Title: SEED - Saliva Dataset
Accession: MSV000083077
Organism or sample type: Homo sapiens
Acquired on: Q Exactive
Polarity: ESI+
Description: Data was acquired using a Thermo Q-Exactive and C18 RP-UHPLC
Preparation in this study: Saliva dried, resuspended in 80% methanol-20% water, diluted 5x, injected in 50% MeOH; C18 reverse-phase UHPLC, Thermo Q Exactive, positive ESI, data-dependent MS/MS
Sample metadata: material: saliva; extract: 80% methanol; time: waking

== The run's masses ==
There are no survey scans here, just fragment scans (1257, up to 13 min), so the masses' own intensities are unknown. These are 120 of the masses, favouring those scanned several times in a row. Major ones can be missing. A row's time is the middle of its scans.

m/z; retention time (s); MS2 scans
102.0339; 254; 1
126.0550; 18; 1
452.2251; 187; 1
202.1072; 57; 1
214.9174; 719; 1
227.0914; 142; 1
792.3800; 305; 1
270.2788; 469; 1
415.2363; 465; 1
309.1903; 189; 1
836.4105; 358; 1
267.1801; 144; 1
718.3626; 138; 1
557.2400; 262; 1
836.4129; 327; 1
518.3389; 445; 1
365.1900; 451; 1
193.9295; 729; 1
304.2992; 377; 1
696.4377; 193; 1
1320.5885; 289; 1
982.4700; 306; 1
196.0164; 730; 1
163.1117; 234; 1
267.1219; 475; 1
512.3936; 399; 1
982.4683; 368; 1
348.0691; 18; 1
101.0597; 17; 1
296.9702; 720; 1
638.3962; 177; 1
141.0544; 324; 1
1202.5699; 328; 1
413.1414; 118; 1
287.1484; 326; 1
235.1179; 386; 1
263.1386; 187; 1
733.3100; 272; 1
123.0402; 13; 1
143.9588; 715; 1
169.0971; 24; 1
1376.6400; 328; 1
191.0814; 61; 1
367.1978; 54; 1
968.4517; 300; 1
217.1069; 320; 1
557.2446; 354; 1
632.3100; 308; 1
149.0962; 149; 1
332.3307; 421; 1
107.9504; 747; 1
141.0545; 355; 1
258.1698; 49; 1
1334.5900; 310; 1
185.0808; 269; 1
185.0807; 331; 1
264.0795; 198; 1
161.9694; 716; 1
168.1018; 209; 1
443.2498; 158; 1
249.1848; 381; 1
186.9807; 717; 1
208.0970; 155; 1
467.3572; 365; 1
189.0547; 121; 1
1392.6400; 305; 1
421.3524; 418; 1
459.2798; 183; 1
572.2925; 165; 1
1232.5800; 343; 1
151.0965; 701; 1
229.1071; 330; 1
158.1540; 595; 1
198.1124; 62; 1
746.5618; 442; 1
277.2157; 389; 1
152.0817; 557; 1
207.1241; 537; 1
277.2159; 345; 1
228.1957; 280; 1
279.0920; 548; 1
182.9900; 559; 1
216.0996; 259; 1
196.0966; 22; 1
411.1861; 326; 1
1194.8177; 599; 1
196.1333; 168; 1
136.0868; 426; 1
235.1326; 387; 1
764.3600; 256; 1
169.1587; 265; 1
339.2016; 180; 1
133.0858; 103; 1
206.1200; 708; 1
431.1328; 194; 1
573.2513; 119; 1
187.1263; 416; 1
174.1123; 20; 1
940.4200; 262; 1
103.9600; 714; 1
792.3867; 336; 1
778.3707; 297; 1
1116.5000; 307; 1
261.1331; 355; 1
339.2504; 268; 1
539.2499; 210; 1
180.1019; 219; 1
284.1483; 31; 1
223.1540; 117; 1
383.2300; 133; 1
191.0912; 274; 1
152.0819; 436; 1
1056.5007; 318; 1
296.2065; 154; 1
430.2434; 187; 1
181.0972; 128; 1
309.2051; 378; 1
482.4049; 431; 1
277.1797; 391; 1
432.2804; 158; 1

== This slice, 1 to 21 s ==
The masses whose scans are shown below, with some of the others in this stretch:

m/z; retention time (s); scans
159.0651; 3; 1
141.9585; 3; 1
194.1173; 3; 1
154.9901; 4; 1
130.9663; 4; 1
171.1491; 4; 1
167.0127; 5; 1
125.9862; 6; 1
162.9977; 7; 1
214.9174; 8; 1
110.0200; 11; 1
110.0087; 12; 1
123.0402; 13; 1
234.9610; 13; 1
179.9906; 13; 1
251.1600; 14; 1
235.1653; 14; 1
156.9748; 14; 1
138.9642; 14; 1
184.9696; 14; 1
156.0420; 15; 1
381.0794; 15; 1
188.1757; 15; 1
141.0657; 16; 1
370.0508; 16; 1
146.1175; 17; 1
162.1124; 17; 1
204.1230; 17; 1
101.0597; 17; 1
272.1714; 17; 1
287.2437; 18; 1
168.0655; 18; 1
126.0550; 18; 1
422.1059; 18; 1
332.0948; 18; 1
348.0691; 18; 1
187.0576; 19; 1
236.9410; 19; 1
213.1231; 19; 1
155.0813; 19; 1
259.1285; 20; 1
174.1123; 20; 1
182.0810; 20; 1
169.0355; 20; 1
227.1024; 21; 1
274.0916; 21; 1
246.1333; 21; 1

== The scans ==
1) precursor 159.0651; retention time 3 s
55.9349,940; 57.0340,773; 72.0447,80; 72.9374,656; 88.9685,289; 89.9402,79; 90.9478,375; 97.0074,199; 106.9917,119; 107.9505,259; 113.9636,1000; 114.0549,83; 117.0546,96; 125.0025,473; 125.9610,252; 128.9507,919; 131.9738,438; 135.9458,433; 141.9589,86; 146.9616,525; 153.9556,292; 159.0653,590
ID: Best ion formula, uncertain: C7H11O4+. Some main peaks are unassigned, so the spectrum may be mixed.

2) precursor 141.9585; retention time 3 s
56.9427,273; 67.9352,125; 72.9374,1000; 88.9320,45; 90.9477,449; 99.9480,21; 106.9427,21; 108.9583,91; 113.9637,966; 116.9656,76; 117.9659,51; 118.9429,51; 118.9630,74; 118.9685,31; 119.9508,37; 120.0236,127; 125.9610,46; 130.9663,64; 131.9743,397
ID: Reads as inorganic or metal-containing ion.

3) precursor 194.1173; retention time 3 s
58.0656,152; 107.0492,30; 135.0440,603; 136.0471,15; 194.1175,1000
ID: [M]+ of C11H16NO2; best candidate, uncertain: (4-carboxyphenyl)methyl-trimethylazanium, C[N+](C)(C)Cc1ccc(C(=O)O)cc1.
Peak formulas, by exact mass: 58.0656 C3H8N+; 107.0492 C7H7O+ loss of C4H9NO; 135.0440 C8H7O2+ loss of C3H9N; 194.1175 precursor
Candidates for C11H16NO2 [M]+, with the chance of each: (4-carboxyphenyl)methyl-trimethylazanium, C[N+](C)(C)Cc1ccc(C(=O)O)cc1: 58%; (3-carboxyphenyl)methyl-trimethylazanium, C[N+](C)(C)Cc1cccc(C(=O)O)c1: 6%; something else: 36%

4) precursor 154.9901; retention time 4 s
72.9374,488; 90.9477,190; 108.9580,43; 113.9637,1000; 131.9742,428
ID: Reads as inorganic or metal-containing ion.

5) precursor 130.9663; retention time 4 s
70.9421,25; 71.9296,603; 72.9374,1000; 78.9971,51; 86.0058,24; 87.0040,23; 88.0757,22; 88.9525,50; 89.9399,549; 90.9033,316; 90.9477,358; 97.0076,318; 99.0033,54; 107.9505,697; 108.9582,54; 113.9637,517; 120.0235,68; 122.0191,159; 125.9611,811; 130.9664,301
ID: Likely iron adduct ion: FeC2H5NO2+.

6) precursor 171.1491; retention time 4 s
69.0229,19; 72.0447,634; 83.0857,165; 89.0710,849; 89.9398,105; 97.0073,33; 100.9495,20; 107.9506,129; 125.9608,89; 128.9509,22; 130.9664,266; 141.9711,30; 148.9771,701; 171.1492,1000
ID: [M+H]+ of C9H18N2O; best candidate, uncertain: 3-Cyclohexyl-1,1-dimethylurea, CN(C)C(=O)NC1CCCCC1.
Peak formulas, by exact mass: 72.0447 C3H6NO+ loss of C6H13N; 83.0857 C6H11+ loss of C3H8N2O; 89.0710 C3H9N2O+ loss of C6H10; 171.1492 precursor
Candidates for C9H18N2O [M+H]+, with the chance of each: 3-Cyclohexyl-1,1-dimethylurea, CN(C)C(=O)NC1CCCCC1: 60%; something else: 40%

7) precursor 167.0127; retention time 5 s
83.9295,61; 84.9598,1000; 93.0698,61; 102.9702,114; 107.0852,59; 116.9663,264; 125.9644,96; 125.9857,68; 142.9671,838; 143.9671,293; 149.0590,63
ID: Reads as inorganic or metal-containing ion.

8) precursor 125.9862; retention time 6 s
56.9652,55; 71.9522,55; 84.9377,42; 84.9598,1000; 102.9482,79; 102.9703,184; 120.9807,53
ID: Likely calcium adduct ion: CaC3H4NO2+.

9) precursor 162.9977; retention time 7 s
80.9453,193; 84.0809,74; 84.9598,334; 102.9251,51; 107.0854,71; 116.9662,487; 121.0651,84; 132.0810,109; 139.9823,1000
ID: Reads as inorganic or metal-containing ion.

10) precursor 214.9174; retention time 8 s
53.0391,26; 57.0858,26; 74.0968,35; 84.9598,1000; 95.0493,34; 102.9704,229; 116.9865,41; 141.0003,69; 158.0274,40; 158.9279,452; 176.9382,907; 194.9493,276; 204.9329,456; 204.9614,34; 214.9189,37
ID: Reads as inorganic or metal-containing ion.

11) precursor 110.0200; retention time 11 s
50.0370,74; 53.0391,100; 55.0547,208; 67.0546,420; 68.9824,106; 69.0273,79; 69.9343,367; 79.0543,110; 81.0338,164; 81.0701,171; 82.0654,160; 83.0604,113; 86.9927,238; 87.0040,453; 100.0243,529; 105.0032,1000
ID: No formula scored well. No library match.

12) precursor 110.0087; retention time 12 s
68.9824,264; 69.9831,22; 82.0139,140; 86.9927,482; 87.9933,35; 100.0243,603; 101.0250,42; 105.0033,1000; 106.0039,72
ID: Likely magnesium adduct ion: MgC3H4NO2+.

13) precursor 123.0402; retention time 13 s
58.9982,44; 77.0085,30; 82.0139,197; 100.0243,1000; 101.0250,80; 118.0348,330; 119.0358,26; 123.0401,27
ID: Likely magnesium adduct ion: MgC4H7N2O+.

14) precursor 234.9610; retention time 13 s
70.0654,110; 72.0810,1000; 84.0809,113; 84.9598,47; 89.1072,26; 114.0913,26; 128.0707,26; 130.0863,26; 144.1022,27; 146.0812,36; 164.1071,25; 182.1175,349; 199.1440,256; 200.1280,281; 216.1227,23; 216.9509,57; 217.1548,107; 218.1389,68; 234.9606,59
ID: Reads as inorganic or metal-containing ion. This scan alone may not settle the call.

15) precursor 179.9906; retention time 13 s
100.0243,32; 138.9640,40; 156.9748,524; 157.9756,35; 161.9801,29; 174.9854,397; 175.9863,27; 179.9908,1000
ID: Reads as inorganic or metal-containing ion.

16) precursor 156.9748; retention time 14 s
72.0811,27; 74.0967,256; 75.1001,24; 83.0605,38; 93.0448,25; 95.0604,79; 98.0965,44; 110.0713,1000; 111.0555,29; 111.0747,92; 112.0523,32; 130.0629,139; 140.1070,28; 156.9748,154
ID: No formula scored well. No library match.

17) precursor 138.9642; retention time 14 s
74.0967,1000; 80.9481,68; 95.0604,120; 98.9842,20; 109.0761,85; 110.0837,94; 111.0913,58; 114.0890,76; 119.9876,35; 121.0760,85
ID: No formula scored well. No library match.

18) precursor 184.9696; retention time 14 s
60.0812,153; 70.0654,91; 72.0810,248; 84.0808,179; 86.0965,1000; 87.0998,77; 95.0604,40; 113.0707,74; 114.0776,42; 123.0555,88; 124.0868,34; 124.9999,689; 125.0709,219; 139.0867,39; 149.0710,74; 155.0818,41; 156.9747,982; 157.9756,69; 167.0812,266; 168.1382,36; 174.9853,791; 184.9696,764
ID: Losses from the precursor: CO to 156.9747. No formula scored well. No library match.

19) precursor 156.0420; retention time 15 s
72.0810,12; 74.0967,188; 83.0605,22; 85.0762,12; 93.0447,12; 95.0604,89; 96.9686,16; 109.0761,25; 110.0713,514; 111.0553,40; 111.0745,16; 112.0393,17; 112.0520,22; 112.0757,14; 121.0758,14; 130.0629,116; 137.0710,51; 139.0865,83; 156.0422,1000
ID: Reads as inorganic or metal-containing ion. This scan alone may not settle the call.

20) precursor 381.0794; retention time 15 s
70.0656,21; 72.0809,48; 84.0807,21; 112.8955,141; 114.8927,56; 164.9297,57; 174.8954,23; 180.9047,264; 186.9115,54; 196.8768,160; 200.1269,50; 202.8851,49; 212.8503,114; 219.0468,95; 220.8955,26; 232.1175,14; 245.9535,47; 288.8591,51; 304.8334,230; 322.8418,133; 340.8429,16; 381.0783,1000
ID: Reads as inorganic or metal-containing ion.

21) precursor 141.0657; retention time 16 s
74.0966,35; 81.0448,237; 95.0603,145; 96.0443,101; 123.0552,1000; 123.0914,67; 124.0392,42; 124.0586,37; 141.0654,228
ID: [M+H]+ of C6H8N2O2; best candidate, uncertain: imidazole propionate, O=C(O)CCc1c[nH]cn1. Class: Azoles.
Peak formulas, by exact mass: 81.0448 C4H5N2+ loss of C2H4O2; 95.0603 C5H7N2+ loss of CH2O2; 96.0443 C5H6NO+ loss of CH3NO; 123.0552 C6H7N2O+ loss of H2O; 124.0392 C6H6NO2+ loss of NH3; 141.0654 precursor
Candidates for C6H8N2O2 [M+H]+, with the chance of each: imidazole propionate, O=C(O)CCc1c[nH]cn1: 52%; 2-(1,2-dihydropyrazin-2-yl)acetic acid, O=C(O)CC1C=NC=CN1: 5%; something else: 43%

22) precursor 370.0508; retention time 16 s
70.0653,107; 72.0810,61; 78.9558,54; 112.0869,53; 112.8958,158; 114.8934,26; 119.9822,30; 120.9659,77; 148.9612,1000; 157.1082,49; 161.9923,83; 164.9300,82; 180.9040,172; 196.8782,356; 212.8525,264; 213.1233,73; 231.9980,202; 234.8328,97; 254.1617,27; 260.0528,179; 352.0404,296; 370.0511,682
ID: Composition C11H18KNNaO9+; not identified further. This ion alone may not settle the call. Some main peaks are unassigned, so the spectrum may be mixed.

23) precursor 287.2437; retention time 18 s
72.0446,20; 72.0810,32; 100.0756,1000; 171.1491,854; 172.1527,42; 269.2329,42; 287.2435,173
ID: Likely N1,N12-Diacetylspermine, CC(=O)NCCCNCCCCNCCCNC(C)=O (C14H30N4O2, [M+H]+). Class: Carboximidic acids and derivatives.
Peak formulas, by exact mass: 100.0756 C5H10NO+ (piece *CCCNC(C)=O); 171.1491 C9H19N2O+ (piece *CCCCNCCCNC(C)=O); 269.2329 C14H29N4O+ loss of H2O; 287.2435 precursor
Candidates for C14H30N4O2 [M+H]+, with the chance of each: N1,N12-Diacetylspermine, CC(=O)NCCCNCCCCNCCCNC(C)=O: 73%; something else: 27%

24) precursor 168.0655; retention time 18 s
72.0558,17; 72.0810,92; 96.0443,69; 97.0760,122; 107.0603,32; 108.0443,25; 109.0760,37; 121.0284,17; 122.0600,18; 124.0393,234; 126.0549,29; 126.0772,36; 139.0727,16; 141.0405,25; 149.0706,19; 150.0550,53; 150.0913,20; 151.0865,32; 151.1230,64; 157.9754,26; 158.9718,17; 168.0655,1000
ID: Composition C8H10NO3+; not identified further. This scan alone may not settle the call.

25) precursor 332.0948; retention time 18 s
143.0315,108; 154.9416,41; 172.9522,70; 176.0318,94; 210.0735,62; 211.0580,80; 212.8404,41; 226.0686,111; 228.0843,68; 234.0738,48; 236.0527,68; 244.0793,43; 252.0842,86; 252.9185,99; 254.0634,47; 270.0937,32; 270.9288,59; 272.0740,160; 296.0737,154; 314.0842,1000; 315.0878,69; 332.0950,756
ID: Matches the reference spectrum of N-acetylneuraminate. Formula C11H19NO9, ion [M+Na]+, structure CC(=O)NC1C(O)CC(O)(C(=O)O)OC1C(O)C(O)CO. Class: Organic oxygen compounds / Organooxygen compounds.
Peak formulas, by exact mass: 143.0315 C4H8NaO4+; 210.0735 C8H13NNaO4+; 211.0580 C8H12NaO5+; 226.0686 C8H13NNaO5+; 228.0843 C8H15NNaO5+; 244.0793 C8H15NNaO6+ loss of C3H4O3; 252.0842 C10H15NNaO5+ loss of CH4O4; 254.0634 C9H13NNaO6+ loss of C2H6O3; 270.0937 C10H17NNaO6+ loss of CH2O3; 272.0740 C9H15NNaO7+ loss of C2H4O2; 314.0842 C11H17NNaO8+ loss of H2O; 332.0950 precursor

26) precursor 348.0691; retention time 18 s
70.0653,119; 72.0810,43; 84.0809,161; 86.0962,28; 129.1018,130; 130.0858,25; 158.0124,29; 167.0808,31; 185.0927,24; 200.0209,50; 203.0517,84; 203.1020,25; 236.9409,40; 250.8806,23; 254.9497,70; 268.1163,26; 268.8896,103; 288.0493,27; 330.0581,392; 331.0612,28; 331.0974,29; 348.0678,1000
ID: Comes out with scan 25, and the two masses fit one molecule, C11H19NO9, as [M+Na]+ there and [M+K]+ here. From this scan alone: Losses from the precursor: H2O to 330.0581. Low-mass fragments fit 86.0962 C5H12N+, 84.0809 C5H10N+, 72.0810 C4H10N+, 70.0653 C4H8N+. Often a marker: 84.0809 (lysine or pipecolate immonium), 70.0653 (proline immonium); isomers are possible. No formula scored well. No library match.

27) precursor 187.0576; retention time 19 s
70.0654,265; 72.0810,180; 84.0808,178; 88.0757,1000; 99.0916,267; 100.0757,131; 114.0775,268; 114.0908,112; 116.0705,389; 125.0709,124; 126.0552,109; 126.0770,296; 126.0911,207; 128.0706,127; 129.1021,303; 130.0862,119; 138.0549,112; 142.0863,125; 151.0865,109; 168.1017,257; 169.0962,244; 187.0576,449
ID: No formula scored well. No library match.

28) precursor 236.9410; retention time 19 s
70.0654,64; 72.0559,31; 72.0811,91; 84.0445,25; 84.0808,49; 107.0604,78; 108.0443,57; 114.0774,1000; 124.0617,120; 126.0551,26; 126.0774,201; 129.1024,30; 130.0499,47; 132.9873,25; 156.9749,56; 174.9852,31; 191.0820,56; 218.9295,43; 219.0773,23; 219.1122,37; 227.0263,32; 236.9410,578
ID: No formula scored well. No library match.

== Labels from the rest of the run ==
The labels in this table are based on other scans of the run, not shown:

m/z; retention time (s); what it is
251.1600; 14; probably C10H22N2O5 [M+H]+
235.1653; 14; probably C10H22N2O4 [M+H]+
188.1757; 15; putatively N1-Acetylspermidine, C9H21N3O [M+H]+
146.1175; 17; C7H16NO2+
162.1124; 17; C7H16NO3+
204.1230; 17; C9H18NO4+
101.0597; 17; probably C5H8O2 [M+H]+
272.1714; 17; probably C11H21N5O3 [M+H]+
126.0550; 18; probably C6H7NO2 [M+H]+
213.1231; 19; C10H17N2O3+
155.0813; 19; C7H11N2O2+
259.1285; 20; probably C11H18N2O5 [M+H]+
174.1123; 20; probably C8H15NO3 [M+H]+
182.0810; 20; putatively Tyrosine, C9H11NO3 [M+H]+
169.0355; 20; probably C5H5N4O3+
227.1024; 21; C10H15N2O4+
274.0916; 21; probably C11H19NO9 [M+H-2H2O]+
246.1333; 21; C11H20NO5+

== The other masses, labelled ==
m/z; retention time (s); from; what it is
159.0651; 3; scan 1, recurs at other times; tentatively C7H11O4+ (the spectrum may be mixed) (perhaps background, or a peak's tail)
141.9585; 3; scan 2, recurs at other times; probably an inorganic or metal-containing ion (perhaps background, or a peak's tail)
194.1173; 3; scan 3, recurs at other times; tentatively (4-carboxyphenyl)methyl-trimethylazanium, C11H16NO2 [M]+, usually a lab contaminant (perhaps background, or a peak's tail)
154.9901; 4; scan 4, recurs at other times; probably an inorganic or metal-containing ion (perhaps background, or a peak's tail)
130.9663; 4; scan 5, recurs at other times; probably an iron adduct ion (perhaps background, or a peak's tail)
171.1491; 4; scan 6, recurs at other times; tentatively 3-Cyclohexyl-1,1-dimethylurea, C9H18N2O [M+H]+ (perhaps background, or a peak's tail)
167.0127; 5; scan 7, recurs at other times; probably an inorganic or metal-containing ion (perhaps background, or a peak's tail)
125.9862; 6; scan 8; probably a calcium adduct ion
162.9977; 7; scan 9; probably an inorganic or metal-containing ion
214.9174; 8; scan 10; probably an inorganic or metal-containing ion
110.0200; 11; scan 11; unknown
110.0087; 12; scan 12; probably a magnesium adduct ion
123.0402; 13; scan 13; probably a magnesium adduct ion
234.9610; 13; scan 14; probably an inorganic or metal-containing ion
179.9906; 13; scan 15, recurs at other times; probably an inorganic or metal-containing ion (perhaps background, or a peak's tail)
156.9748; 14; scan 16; unknown
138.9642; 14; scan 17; unknown
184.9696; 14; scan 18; unknown
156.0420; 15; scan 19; probably an inorganic or metal-containing ion
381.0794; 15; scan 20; probably an inorganic or metal-containing ion
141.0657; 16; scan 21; tentatively imidazole propionate, C6H8N2O2 [M+H]+
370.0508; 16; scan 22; probably C11H18KNNaO9+ (the spectrum may be mixed)
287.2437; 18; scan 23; likely N1,N12-Diacetylspermine, C14H30N4O2 [M+H]+
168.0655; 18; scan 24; probably C8H10NO3+
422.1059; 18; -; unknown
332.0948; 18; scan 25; putatively N-acetylneuraminate, C11H19NO9 [M+Na]+
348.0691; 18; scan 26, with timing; probably [M+K]+ of the molecule that gives 332.0948 (putatively N-acetylneuraminate)
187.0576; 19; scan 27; unknown
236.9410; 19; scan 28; unknown

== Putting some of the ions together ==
- At 18 s, 2 masses probably come from one molecule, putatively N-acetylneuraminate (C11H19NO9): 332.0948 [M+Na]+ and 348.0691 [M+K]+.